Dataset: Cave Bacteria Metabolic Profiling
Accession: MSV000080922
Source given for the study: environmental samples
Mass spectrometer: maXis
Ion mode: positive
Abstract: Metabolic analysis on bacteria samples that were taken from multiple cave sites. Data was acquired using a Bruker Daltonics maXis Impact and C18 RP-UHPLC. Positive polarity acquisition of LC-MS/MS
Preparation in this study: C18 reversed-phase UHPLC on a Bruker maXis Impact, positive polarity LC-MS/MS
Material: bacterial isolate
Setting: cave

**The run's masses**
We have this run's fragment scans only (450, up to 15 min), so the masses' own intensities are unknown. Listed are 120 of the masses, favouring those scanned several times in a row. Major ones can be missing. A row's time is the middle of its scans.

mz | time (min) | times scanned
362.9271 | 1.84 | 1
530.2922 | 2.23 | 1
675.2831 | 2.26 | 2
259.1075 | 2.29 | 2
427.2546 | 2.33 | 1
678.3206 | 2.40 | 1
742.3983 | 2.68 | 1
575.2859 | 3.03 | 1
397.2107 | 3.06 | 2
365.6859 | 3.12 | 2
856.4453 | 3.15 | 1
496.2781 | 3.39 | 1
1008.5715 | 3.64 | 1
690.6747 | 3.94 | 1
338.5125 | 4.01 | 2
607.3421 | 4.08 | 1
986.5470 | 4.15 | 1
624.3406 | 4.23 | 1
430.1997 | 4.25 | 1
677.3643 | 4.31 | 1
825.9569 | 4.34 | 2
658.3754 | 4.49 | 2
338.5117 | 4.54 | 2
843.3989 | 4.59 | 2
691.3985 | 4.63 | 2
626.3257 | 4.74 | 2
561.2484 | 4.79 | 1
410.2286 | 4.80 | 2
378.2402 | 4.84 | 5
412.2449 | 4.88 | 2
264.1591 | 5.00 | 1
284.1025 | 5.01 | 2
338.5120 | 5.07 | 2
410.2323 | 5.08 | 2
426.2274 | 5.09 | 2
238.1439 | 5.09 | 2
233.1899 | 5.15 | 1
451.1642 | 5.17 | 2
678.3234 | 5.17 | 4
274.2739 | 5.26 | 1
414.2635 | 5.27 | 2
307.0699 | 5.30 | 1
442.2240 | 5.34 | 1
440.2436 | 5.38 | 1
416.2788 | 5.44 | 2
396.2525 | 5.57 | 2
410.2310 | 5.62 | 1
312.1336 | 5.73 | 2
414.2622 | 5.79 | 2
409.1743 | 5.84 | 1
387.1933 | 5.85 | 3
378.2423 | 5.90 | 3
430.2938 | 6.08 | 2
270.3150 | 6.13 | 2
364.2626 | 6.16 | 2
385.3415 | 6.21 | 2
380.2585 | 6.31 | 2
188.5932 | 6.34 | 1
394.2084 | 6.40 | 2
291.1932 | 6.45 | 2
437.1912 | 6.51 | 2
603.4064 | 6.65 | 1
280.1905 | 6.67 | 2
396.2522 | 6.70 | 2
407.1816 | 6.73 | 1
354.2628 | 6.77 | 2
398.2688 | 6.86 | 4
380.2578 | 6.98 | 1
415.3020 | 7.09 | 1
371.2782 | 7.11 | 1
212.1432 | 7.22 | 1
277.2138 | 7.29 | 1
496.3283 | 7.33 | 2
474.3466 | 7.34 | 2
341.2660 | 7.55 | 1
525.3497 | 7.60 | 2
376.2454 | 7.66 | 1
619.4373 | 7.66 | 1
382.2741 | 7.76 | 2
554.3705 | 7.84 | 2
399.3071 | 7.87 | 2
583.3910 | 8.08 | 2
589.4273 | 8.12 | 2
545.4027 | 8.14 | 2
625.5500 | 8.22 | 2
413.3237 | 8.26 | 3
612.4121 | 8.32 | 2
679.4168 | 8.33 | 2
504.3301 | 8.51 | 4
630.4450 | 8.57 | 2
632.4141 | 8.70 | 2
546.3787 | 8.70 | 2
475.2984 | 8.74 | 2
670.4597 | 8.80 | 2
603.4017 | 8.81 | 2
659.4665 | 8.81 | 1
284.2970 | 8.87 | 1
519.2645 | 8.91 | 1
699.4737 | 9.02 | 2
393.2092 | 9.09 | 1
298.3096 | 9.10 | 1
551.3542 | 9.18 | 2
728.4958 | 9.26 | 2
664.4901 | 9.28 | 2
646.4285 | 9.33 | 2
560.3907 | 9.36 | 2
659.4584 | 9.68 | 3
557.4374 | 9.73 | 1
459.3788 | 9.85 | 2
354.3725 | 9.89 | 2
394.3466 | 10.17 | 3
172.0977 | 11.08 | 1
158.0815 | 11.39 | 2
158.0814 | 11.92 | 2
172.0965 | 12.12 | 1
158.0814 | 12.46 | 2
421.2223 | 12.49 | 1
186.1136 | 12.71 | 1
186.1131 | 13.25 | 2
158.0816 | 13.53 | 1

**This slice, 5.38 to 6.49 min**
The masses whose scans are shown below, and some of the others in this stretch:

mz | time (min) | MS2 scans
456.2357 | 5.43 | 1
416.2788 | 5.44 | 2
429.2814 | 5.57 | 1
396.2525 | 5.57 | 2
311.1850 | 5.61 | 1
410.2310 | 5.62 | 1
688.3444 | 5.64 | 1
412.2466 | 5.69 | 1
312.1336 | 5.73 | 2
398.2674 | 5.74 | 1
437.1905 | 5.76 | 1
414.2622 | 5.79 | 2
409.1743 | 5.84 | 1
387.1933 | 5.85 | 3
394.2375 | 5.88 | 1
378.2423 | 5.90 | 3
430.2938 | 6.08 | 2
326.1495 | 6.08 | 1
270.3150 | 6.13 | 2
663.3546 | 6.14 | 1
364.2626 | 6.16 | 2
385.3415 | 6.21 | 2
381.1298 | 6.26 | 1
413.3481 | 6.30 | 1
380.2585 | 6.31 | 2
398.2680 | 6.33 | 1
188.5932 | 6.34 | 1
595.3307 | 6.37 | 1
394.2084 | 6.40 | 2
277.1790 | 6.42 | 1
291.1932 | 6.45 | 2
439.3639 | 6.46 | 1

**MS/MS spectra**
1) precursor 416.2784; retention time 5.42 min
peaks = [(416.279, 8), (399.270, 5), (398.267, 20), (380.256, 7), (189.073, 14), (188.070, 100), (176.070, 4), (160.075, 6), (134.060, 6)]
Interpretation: Likely formula C25H37NO4 ([M+H]+, ion C25H38NO4+). Confidence 0.89.
Fragment ions: 416.279: C25H38NO4+ precursor; 398.267: C25H36NO3+ (H2O lost); 380.256: C25H34NO2+ (2 H2O lost); 188.070: C11H10NO2+; 176.070: C10H10NO2+; 160.075: C10H10NO+; 134.060: C8H8NO+

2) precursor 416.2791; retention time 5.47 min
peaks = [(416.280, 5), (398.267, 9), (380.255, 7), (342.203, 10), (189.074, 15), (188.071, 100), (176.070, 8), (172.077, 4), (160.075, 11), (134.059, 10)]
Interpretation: Likely formula C25H37NO4 ([M+H]+, ion C25H38NO4+). Confidence 0.89.
Fragment ions: 416.280: C25H38NO4+ precursor; 398.267: C25H36NO3+ (H2O lost); 380.255: C25H34NO2+ (2 H2O lost); 342.203: C21H28NO3+ (C4H10O lost); 188.071: C11H10NO2+; 176.070: C10H10NO2+; 172.077: C11H10NO+; 160.075: C10H10NO+; 134.059: C8H8NO+

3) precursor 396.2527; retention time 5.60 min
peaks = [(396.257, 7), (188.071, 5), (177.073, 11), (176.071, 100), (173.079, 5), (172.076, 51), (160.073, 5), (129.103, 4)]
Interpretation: Likely formula C25H33NO3 ([M+H]+, ion C25H34NO3+). Confidence 0.83.
Fragment ions: 396.257: C25H34NO3+ precursor; 188.071: C11H10NO2+; 176.071: C10H10NO2+; 172.076: C11H10NO+

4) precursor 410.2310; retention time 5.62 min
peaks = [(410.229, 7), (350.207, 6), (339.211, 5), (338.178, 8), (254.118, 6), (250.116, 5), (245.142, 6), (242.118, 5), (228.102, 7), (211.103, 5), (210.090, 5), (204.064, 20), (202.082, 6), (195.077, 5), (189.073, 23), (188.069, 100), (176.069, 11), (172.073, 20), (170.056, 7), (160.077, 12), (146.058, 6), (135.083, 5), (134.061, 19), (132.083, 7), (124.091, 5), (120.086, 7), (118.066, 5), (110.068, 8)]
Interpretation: Tentative formulas, best first: C17H36N3O6S+ 0.09.

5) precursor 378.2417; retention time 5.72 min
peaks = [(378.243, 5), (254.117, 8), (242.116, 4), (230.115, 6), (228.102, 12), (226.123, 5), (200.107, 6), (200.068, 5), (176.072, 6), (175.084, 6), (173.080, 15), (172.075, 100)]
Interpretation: Tentative formulas, best first: C18H37NO5P+ 0.82; C17H36N3O4S+ 0.16. The first would be C18H36NO5P as [M+H]+. If C18H37NO5P+: assigned product ions: 254.117 C9H21NO5P+, 242.116 C8H21NO5P+, 230.115 C7H21NO5P+, 228.102 C7H19NO5P+, 226.123 C8H21NO4P+, 200.068 C5H15NO5P+, 176.072 C10H10NO2+.

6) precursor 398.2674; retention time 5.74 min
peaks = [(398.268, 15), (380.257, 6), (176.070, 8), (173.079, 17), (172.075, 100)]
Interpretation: Likely formula C25H35NO3 ([M+H]+, ion C25H36NO3+). Confidence 0.89. Class: Prenol lipids.
Ranked candidates for C25H35NO3 [M+H]+: 14% CC(C)=CCCC(C)=CCCC(C)(O)C1CC2=C3C=CC=CC3N(O)C(C)=C2O1; 4% CC(C)=CCCC(C)=CCCC(C)(O)C1CC2=C(O1)c1ccccc1N(O)C2C; 82% other
Fragment ions: 398.268: C25H36NO3+ precursor; 380.257: C25H34NO2+ (H2O lost); 176.070: C10H10NO2+; 172.075: C11H10NO+

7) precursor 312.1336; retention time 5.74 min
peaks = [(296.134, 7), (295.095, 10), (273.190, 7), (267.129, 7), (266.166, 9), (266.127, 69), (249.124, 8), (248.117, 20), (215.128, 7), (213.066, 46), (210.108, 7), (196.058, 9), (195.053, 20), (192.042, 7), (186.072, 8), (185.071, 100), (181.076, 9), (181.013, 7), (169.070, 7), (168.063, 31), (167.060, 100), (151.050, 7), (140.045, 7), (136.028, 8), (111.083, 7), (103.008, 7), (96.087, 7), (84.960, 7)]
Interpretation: [M+H]+ of C17H17N3O3; best candidate, uncertain: CC(C)C(NC(=O)c1cc2c(cn1)[nH]c1ccccc12)C(=O)O. Confidence 0.54.
Ranked candidates for C17H17N3O3 [M+H]+: 54% CC(C)C(NC(=O)c1cc2c(cn1)[nH]c1ccccc12)C(=O)O; 5% CC(C)C(NC(=O)c1nccc2c1[nH]c1ccccc12)C(=O)O (in silico); 41% other
Fragment ions: 266.127: C16H16N3O+ (CH2O2 lost); 248.117: C16H14N3+ (CH2O2 + H2O lost); 213.066: C12H9N2O2+ (C5H9NO lost); 192.042: C8H6N3O3+; 185.071: C11H9N2O+; 181.076: C12H9N2+; 167.060: C11H7N2+; 151.050: C7H7N2O2+; 140.045: C5H6N3O2+

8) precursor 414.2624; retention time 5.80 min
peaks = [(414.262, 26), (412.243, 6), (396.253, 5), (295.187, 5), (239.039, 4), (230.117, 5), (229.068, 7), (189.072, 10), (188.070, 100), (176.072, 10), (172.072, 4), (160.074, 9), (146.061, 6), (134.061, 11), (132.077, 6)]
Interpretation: Likely formula C25H35NO4 ([M+H]+, ion C25H36NO4+). This scan alone may not settle the call. Confidence 0.86.
Fragment ions: 414.262: C25H36NO4+ precursor; 396.253: C25H34NO3+ (H2O lost); 295.187: C17H27O4+; 230.117: C14H16NO2+; 188.070: C11H10NO2+; 176.072: C10H10NO2+; 160.074: C10H10NO+; 146.061: C9H8NO+; 134.061: C8H8NO+

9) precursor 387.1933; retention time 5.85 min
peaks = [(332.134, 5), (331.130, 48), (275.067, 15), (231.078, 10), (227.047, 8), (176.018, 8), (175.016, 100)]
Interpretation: Ion formula probably C19H32O6P+. Confidence 0.66.
Ranked candidates for C19H31O6P [M+H]+: 18% CC(C)(C)c1ccc(OP2(=O)OCC(CO)(CO)CO2)c(C(C)(C)C)c1 (in silico); 82% other
Fragment ions: 331.130: C15H24O6P+ (C4H8 lost); 275.067: C11H16O6P+; 231.078: C10H16O4P+; 227.047: C10H12O4P+; 175.016: C6H8O4P+

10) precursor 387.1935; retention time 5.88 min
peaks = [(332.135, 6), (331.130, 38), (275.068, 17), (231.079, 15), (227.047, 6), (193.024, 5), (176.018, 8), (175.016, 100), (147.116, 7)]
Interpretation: Ion formula probably C19H32O6P+. Confidence 0.66.
Ranked candidates for C19H31O6P [M+H]+: 18% CC(C)(C)c1ccc(OP2(=O)OCC(CO)(CO)CO2)c(C(C)(C)C)c1 (in silico); 82% other
Fragment ions: 331.130: C15H24O6P+ (C4H8 lost); 275.068: C11H16O6P+; 231.079: C10H16O4P+; 227.047: C10H12O4P+; 147.116: C11H15+

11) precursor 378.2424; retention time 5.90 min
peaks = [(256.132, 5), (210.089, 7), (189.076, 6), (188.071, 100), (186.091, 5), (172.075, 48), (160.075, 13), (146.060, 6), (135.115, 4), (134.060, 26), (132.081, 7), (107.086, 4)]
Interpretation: Tentative formulas, best first: C18H37NO5P+ 0.14.

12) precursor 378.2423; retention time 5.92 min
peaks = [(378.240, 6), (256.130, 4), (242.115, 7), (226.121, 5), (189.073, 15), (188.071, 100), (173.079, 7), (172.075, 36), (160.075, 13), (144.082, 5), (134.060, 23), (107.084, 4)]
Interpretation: Tentative formulas, best first: C17H36N3O4S+ 0.12.

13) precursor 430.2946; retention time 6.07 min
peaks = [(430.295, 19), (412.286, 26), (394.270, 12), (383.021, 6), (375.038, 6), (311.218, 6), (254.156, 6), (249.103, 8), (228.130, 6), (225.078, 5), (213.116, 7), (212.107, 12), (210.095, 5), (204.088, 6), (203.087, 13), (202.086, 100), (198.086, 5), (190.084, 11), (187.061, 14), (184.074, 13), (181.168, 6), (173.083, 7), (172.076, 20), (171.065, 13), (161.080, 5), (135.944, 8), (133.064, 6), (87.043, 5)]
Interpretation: Ion formula probably C26H40NO4+. Confidence 0.83.
Fragment ions: 430.295: C26H40NO4+ precursor; 412.286: C26H38NO3+ (H2O lost); 311.218: C18H31O4+; 254.156: C17H20NO+; 212.107: C14H14NO+; 202.086: C12H12NO2+; 190.084: C11H12NO2+; 173.083: C8H13O4+; 172.076: C11H10NO+; 171.065: C8H11O4+; 161.080: C7H13O4+; 133.064: C9H9O+; 87.043: C4H7O2+

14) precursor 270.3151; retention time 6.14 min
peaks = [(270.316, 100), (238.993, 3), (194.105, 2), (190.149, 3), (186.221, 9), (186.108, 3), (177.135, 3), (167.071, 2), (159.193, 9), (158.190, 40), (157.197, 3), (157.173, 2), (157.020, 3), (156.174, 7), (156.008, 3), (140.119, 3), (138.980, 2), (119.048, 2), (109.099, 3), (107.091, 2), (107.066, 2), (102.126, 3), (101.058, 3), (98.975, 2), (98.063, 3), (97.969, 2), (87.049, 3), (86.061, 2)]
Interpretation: Ion formula probably C18H40N+. Confidence 0.90. Class: Organonitrogen compounds.
Fragment ions: 186.221: C12H28N+ (C6H12 lost); 158.190: C10H24N+; 156.174: C10H22N+; 102.126: C6H16N+

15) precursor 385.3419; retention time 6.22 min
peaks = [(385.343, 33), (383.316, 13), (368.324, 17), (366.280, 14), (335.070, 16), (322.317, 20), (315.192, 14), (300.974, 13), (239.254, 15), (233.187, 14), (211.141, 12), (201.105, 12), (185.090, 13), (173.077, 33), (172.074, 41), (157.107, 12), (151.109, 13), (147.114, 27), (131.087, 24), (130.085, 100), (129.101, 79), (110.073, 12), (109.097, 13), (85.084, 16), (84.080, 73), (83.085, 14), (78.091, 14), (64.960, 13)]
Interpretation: [M+H]+ of C22H44N2O3; a weak lead is Lys-C16:0, CCCCCCCCCCCCCCCC(=O)NC(CCCCN)C(=O)O or something close to it.

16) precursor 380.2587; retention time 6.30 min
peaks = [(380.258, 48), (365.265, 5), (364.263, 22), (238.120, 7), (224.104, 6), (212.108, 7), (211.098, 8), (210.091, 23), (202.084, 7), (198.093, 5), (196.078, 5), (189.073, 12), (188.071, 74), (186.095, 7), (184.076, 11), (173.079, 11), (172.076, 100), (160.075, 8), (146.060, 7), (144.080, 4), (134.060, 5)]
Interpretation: Likely formula C25H33NO2 ([M+H]+, ion C25H34NO2+). Confidence 0.78.
Ranked candidates for C25H33NO2 [M+H]+: 11% aurachin B, CC(C)=CCCC(C)=CCCC(C)=CCc1c(O)c(C)[n+]([O-])c2ccccc12; 8% aurachin C, CC(C)=CCCC(C)=CCCC(C)=CCc1c(C)n(O)c2ccccc2c1=O; 81% other
Fragment ions: 380.258: C25H34NO2+ precursor; 238.120: C16H16NO+; 212.108: C14H14NO+; 210.091: C14H12NO+; 202.084: C12H12NO2+; 198.093: C13H12NO+; 196.078: C13H10NO+; 188.071: C11H10NO2+; 184.076: C12H10NO+; 172.076: C11H10NO+; 160.075: C10H10NO+; 146.060: C9H8NO+; 144.080: C10H10N+; 134.060: C8H8NO+

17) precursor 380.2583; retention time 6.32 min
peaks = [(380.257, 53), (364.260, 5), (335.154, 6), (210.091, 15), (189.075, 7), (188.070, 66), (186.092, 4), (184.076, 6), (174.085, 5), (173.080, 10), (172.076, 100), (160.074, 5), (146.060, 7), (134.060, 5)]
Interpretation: Likely formula C25H33NO2 ([M+H]+, ion C25H34NO2+). Confidence 0.78.
Ranked candidates for C25H33NO2 [M+H]+: 11% aurachin B, CC(C)=CCCC(C)=CCCC(C)=CCc1c(O)c(C)[n+]([O-])c2ccccc12; 8% aurachin C, CC(C)=CCCC(C)=CCCC(C)=CCc1c(C)n(O)c2ccccc2c1=O; 81% other
Fragment ions: 380.257: C25H34NO2+ precursor; 210.091: C14H12NO+; 188.070: C11H10NO2+; 186.092: C12H12NO+; 184.076: C12H10NO+; 172.076: C11H10NO+; 160.074: C10H10NO+; 146.060: C9H8NO+; 134.060: C8H8NO+

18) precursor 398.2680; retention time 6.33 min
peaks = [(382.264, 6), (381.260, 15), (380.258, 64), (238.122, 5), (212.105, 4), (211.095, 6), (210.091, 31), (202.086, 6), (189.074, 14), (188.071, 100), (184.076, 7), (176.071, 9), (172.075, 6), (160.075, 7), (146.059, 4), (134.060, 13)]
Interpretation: Likely formula C25H35NO3 ([M+H]+, ion C25H36NO3+). Confidence 0.82.
Fragment ions: 380.258: C25H34NO2+ (H2O lost); 238.122: C16H16NO+; 212.105: C14H14NO+; 210.091: C14H12NO+; 202.086: C12H12NO2+; 188.071: C11H10NO2+; 184.076: C12H10NO+; 176.071: C10H10NO2+; 172.075: C11H10NO+; 160.075: C10H10NO+; 146.059: C9H8NO+; 134.060: C8H8NO+

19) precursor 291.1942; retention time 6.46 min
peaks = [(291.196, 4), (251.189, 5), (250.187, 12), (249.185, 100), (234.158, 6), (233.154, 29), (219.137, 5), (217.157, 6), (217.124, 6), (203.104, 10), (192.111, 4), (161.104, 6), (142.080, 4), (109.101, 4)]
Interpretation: Ion formula C18H27O3+; adduct and structure open. This scan alone may not settle the call. Confidence 0.97.
Ranked candidates for C18H26O3 [M+H]+: 6% Octinoxate, CCCCC(CC)COC(=O)C=Cc1ccc(OC)cc1; 4% COc1cc(C)c(OC(C)=O)c2c1C(C)CCC2C(C)C; 90% other
Fragment ions: 291.196: C18H27O3+ precursor; 249.185: C16H25O2+ (C2H2O lost); 233.154: C15H21O2+ (C3H6O lost); 219.137: C14H19O2+ (C4H8O lost); 217.157: C15H21O+ (C3H6O2 lost); 217.124: C14H17O2+ (C4H10O lost); 109.101: C8H13+

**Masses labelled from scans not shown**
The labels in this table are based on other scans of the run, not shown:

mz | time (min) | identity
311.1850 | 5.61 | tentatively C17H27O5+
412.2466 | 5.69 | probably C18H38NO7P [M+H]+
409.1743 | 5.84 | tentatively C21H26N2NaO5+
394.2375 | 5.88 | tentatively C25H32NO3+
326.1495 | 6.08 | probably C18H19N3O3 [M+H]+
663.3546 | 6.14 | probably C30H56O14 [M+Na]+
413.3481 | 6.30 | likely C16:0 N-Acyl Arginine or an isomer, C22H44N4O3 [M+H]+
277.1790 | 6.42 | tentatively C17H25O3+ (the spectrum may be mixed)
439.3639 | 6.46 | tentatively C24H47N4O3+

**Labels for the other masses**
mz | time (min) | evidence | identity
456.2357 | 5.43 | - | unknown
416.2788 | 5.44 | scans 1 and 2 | probably C25H37NO4 [M+H]+
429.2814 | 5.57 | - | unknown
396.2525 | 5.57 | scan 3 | probably C25H33NO3 [M+H]+
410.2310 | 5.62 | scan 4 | unknown
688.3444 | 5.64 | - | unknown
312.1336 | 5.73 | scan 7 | tentatively CC(C)C(NC(=O)c1cc2c(cn1)[nH]c1ccccc12)C(=O)O, C17H17N3O3 [M+H]+
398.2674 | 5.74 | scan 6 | probably C25H35NO3 [M+H]+
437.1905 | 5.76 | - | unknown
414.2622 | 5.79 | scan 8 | probably C25H35NO4 [M+H]+
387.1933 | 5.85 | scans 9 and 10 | tentatively C19H32O6P+
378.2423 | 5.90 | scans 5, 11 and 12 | unknown
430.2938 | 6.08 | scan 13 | tentatively C26H40NO4+
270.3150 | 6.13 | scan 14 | tentatively C18H40N+
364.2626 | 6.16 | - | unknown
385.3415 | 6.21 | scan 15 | tentatively Lys-C16:0 or an isomer, C22H44N2O3 [M+H]+
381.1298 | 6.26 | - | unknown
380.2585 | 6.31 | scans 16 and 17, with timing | probably [M+H-H2O]+ of the molecule that gives 398.2680 (C25H35NO3)
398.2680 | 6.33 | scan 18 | probably C25H35NO3 [M+H]+
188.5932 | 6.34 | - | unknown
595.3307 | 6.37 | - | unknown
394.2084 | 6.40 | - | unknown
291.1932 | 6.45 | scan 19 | probably C18H27O3+

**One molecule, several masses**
- At 6.33 min, 2 masses probably come from one molecule, C25H35NO3: 398.2680 [M+H]+ and 380.2585 [M+H-H2O]+.